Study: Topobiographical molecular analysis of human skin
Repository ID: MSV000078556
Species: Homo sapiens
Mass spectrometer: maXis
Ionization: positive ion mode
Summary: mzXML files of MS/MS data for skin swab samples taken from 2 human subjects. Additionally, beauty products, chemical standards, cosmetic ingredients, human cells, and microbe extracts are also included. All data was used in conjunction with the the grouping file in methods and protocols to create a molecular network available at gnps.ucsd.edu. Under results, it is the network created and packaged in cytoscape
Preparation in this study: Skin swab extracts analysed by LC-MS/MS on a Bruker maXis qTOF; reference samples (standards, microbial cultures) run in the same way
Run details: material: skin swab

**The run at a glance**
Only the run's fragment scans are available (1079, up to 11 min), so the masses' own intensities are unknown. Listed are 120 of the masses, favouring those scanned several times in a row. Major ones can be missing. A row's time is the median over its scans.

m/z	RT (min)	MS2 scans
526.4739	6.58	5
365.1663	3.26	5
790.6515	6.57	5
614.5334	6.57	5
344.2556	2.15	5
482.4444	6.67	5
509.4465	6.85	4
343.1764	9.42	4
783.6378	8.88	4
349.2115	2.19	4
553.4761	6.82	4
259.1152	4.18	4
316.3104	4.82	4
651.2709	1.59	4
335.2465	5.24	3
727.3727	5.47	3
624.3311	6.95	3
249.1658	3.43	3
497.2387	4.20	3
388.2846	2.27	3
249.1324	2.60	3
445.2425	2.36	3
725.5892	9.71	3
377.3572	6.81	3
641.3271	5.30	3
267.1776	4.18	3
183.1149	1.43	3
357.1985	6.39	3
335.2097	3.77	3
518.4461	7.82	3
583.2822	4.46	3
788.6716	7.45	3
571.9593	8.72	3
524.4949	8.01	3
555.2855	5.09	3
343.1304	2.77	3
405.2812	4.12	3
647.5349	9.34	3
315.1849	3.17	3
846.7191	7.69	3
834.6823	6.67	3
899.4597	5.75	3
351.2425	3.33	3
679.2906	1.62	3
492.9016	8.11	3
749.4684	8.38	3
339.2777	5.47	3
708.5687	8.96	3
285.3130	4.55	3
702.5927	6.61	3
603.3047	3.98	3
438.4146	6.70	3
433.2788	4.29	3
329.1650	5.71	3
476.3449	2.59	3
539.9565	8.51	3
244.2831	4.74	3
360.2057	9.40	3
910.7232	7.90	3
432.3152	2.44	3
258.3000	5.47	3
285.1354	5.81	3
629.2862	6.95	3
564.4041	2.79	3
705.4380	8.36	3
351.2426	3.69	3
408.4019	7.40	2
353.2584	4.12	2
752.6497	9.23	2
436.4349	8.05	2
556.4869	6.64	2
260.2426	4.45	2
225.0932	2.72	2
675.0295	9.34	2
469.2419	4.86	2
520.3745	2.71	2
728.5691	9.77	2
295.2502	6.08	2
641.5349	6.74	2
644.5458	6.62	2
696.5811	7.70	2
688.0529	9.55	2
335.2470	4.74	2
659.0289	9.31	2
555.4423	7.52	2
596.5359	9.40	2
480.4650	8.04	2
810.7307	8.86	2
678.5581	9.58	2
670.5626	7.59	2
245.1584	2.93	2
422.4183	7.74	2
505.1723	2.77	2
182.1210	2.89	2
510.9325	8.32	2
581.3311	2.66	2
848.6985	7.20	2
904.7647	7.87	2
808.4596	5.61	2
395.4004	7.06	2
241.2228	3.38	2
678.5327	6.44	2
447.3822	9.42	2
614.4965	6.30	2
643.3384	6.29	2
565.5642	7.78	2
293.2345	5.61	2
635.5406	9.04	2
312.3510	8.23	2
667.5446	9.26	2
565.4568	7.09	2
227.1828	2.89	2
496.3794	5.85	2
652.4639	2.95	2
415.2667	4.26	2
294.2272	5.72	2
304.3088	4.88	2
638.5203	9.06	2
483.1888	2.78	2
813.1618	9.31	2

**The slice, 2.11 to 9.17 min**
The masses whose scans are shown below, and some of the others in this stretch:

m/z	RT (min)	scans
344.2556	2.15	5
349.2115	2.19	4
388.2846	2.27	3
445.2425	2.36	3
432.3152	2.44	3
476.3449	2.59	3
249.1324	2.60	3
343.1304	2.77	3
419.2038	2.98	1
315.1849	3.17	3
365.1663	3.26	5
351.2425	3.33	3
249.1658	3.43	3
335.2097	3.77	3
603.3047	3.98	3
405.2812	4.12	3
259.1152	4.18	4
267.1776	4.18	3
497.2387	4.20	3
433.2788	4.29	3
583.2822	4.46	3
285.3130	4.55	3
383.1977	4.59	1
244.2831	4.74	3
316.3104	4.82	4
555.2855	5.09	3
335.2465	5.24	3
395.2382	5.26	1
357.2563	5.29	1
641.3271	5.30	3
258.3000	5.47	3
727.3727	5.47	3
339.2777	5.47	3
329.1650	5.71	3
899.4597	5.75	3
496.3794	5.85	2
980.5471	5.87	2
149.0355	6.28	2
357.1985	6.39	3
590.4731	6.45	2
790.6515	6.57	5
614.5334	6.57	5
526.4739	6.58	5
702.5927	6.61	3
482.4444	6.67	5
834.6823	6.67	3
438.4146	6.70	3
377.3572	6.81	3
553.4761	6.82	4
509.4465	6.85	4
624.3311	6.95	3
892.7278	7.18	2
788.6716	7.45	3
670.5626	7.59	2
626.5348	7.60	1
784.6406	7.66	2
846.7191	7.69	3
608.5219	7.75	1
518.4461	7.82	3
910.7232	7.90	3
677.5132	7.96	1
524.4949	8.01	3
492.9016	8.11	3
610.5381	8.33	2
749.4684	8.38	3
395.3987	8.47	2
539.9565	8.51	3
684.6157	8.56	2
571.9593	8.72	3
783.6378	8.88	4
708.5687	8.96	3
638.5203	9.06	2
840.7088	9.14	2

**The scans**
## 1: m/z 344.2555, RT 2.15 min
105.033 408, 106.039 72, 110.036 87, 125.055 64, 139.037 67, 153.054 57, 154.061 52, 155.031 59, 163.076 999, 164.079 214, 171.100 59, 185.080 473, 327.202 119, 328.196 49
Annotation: Ion formula probably C22H34NO2+. A better scan would help confirm this.

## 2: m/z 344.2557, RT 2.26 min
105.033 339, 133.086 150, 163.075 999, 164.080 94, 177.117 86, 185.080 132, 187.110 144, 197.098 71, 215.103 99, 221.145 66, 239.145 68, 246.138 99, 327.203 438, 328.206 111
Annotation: Ion formula probably C22H34NO2+. A better scan would help confirm this.

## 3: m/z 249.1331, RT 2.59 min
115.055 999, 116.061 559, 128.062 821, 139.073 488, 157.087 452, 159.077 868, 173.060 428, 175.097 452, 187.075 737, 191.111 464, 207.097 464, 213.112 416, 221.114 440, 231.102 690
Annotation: Losses from the precursor: 2 H2O to 213.112. Ion formula C11H21O6+; adduct and structure open. A better scan would help confirm this.

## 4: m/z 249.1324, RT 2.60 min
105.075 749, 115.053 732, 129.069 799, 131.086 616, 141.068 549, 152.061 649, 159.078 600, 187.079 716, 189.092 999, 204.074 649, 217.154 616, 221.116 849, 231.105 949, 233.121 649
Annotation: Ion formula C11H21O6+; adduct and structure open. A better scan would help confirm this.

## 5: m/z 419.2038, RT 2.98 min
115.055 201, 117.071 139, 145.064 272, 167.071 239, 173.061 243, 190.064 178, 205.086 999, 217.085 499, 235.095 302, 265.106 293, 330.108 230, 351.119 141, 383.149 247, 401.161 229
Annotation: Likely metal adduct ion.

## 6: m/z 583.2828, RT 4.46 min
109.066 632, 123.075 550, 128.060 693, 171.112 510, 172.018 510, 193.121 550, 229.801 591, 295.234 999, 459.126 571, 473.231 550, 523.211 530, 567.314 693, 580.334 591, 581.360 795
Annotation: Ion formula probably C38H40NaO4+. This ion alone may not settle the call.

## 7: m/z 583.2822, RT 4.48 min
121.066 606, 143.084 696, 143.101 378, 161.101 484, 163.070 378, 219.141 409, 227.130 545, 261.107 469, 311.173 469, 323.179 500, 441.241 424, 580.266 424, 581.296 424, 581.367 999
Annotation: Ion formula probably C38H40NaO4+. This ion alone may not settle the call.

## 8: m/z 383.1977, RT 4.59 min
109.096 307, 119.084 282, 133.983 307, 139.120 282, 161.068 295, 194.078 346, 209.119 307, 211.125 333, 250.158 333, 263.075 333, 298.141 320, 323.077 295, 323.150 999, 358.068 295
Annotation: Ion formula probably C22H32KO3+. This ion alone may not settle the call.

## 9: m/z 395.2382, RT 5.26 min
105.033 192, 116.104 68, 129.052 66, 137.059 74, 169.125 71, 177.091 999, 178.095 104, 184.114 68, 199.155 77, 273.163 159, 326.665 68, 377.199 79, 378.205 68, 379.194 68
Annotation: Ion formula probably C22H35O6+. This ion alone may not settle the call.

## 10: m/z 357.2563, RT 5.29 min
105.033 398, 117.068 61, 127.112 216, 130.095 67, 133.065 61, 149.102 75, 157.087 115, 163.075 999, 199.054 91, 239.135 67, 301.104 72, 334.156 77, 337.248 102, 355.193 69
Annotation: Ion formula probably C22H33N2O2+.

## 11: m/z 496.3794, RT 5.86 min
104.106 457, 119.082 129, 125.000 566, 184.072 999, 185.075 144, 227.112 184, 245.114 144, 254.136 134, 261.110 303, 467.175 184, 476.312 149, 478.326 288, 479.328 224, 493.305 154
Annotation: Assigned ions: 184.072 C5H15NO4P+, 125.000 C2H6O4P+, 104.106 C5H14NO+. Ion formula probably C25H55NO6P+.

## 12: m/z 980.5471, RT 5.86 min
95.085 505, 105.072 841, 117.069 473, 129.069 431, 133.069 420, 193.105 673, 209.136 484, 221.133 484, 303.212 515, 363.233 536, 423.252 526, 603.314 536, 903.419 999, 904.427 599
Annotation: Ion formula probably C51H82NO17+. A better scan would help confirm this.
Structure candidates for C51H81NO17 [M+H]+, most likely first: 0.24 CCCCOC(=O)C1C(O)CC2(O)CC(O)CC(O)C(O)CCC(O)CC(O)CC(=O)OC(C)C(C)C(O)C(C)C=CC=CC=CC=CC=CC=CC=CC(OC3OC(C)C(O)C(N)C3O)CC1O2; 0.06 CCCCOC(=O)C1C(O)CC2OC1CC(OC1OC(C)C(O)C(N)C1O)C=CC=CC=CC=CC=CC=CC=CC(C)C(O)C(C)C(C)OC(=O)CC(O)CC(O)CCC(O)C(O)CC(O)C2O; 0.70 other

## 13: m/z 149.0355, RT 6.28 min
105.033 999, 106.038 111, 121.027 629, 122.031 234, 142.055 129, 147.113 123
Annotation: Ion formula C7H5N2O2+; adduct and structure open. A better scan would help confirm this.

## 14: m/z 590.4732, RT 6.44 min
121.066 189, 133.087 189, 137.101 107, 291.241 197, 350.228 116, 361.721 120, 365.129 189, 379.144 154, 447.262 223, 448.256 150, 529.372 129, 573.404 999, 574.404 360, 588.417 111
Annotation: Ion formula probably C34H65NNaO5+. This spectrum alone may not be enough to confirm it.

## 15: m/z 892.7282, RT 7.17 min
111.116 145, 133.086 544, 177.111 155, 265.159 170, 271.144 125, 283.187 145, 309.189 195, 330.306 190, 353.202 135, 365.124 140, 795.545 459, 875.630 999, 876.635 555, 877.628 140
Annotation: Ion formula probably C57H98NO6+. A better scan would help confirm this.

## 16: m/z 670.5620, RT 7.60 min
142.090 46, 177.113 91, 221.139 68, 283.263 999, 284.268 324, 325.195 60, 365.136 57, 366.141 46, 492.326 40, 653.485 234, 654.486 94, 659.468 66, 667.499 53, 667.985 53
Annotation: Ion formula probably C39H76NO7+. This ion alone may not settle the call.

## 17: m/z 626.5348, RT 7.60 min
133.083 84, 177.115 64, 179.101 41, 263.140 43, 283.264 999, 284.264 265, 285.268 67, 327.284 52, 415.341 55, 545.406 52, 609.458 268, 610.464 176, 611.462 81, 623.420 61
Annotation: Peaks explained: 415.341 C24H47O5+, 283.264 C18H35O2+. Ion formula probably C37H72NO6+.

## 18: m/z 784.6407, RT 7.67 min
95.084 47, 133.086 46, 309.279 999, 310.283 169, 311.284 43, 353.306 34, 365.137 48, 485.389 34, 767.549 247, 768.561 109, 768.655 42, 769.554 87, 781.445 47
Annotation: Ion formula probably C49H86NO6+.

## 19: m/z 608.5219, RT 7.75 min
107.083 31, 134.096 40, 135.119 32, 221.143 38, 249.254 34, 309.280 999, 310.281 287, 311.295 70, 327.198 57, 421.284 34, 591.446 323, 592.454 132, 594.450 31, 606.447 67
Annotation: Fragment formulas: 311.295 C20H39O2+, 309.280 C20H37O2+, 134.096 C9H12N+. Ion formula probably C37H70NO5+.

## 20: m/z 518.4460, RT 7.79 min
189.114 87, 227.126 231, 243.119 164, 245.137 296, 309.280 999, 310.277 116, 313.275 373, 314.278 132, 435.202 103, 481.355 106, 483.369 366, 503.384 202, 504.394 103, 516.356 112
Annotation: Ion formula probably C29H60NO6+. A better scan would help confirm this. Some main peaks are unassigned, so the spectrum may be mixed.

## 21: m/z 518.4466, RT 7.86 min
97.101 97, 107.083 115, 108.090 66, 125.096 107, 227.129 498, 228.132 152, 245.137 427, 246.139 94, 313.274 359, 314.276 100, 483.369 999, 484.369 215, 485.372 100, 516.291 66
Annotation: Ion formula probably C29H60NO6+. Some main peaks are unassigned, so the spectrum may be mixed.

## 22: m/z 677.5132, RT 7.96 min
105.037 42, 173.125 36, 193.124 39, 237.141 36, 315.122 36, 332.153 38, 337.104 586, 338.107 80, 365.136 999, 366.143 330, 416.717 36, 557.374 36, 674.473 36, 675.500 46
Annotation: Ion formula probably C37H70N2NaO7+.

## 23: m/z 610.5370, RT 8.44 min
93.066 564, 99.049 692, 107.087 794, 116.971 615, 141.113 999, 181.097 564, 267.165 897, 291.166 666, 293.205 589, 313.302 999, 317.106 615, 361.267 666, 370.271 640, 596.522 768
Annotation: Ion formula probably C37H72NO5+.

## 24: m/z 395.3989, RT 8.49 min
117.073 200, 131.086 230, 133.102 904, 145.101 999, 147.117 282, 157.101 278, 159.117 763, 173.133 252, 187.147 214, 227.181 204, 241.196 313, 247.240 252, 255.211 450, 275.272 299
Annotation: Ion formula probably C25H51N2O+.

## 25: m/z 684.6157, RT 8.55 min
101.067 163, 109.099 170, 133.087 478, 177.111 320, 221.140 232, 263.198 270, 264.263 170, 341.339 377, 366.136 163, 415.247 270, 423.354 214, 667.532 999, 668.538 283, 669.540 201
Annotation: Ion formula probably C41H82NO6+.

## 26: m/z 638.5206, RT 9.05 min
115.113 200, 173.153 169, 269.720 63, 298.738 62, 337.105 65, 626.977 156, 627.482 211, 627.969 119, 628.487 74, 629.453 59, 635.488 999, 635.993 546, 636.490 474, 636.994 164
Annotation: Ion formula probably C34H72NO9+. A better scan would help confirm this. Some main peaks are unassigned, so the spectrum may be mixed.

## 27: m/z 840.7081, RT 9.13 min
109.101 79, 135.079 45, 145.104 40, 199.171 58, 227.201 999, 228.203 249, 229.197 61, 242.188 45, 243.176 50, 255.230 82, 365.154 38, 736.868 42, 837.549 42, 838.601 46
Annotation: Assigned ions: 255.230 C16H31O2+, 242.188 C17H24N+, 227.201 C14H27O2+, 135.079 C9H11O+, 109.101 C8H13+. Ion formula probably C53H94NO6+.

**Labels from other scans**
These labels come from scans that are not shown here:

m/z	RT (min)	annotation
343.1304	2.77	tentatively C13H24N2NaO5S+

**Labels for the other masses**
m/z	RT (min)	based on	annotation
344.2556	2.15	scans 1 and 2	tentatively C22H34NO2+
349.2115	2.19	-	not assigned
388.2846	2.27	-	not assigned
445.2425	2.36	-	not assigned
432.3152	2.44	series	probably an ethoxylated polymer, in a series 44.026 Da apart in neutral mass
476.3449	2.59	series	probably an ethoxylated polymer, in a series 44.026 Da apart in neutral mass
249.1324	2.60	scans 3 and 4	probably C11H21O6+
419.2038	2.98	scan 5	probably a metal adduct ion
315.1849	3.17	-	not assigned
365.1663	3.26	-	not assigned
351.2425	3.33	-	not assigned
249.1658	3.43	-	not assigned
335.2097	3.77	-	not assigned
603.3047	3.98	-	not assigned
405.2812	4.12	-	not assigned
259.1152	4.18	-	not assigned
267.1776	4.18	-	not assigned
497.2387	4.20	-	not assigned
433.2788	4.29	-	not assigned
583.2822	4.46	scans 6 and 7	tentatively C38H40NaO4+
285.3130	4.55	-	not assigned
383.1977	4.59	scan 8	tentatively C22H32KO3+
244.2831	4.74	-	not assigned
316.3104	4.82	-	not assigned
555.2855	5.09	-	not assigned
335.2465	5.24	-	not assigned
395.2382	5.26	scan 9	tentatively C22H35O6+
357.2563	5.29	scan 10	tentatively C22H33N2O2+
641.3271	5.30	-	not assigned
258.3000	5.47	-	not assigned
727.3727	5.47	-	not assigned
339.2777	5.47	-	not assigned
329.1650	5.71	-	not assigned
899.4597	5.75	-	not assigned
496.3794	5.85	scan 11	tentatively C25H55NO6P+
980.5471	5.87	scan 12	tentatively C51H82NO17+
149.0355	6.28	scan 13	probably C7H5N2O2+
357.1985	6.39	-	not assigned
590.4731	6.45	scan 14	tentatively C34H65NNaO5+, in a PEG-type series, so probably a contaminant
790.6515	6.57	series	probably an ethoxylated polymer, in a series 44.026 Da apart in neutral mass
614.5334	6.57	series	probably an ethoxylated polymer, in a series 44.026 Da apart in neutral mass
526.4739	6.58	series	probably an ethoxylated polymer, in a series 44.026 Da apart in neutral mass
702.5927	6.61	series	probably an ethoxylated polymer, in a series 44.026 Da apart in neutral mass
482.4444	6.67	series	probably an ethoxylated polymer, in a series 44.026 Da apart in neutral mass
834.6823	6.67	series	probably an ethoxylated polymer, in a series 44.026 Da apart in neutral mass
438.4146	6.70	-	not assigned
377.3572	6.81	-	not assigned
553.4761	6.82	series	probably an ethoxylated polymer, in a series 44.026 Da apart in neutral mass
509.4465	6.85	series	probably an ethoxylated polymer, in a series 44.026 Da apart in neutral mass
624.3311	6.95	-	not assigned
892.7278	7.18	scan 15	tentatively C57H98NO6+
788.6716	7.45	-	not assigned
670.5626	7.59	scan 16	tentatively C39H76NO7+, in a PEG-type series, so probably a contaminant
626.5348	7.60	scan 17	tentatively C37H72NO6+, in a PEG-type series, so probably a contaminant
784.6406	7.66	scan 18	tentatively C49H86NO6+, in a PEG-type series, so probably a contaminant
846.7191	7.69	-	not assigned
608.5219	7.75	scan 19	tentatively C37H70NO5+, in a PEG-type series, so probably a contaminant
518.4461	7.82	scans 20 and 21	tentatively C29H60NO6+ (the spectrum may be mixed)
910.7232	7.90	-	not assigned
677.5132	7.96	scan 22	tentatively C37H70N2NaO7+
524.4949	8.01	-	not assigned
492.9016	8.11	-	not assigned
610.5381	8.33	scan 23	tentatively C37H72NO5+
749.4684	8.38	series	probably an ethoxylated polymer, in a series 44.026 Da apart in neutral mass
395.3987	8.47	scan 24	tentatively C25H51N2O+
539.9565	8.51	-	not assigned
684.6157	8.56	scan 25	tentatively C41H82NO6+, in a PEG-type series, so probably a contaminant
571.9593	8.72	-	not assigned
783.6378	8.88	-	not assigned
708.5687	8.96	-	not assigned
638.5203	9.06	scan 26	tentatively C34H72NO9+ (the spectrum may be mixed)
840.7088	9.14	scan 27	tentatively C53H94NO6+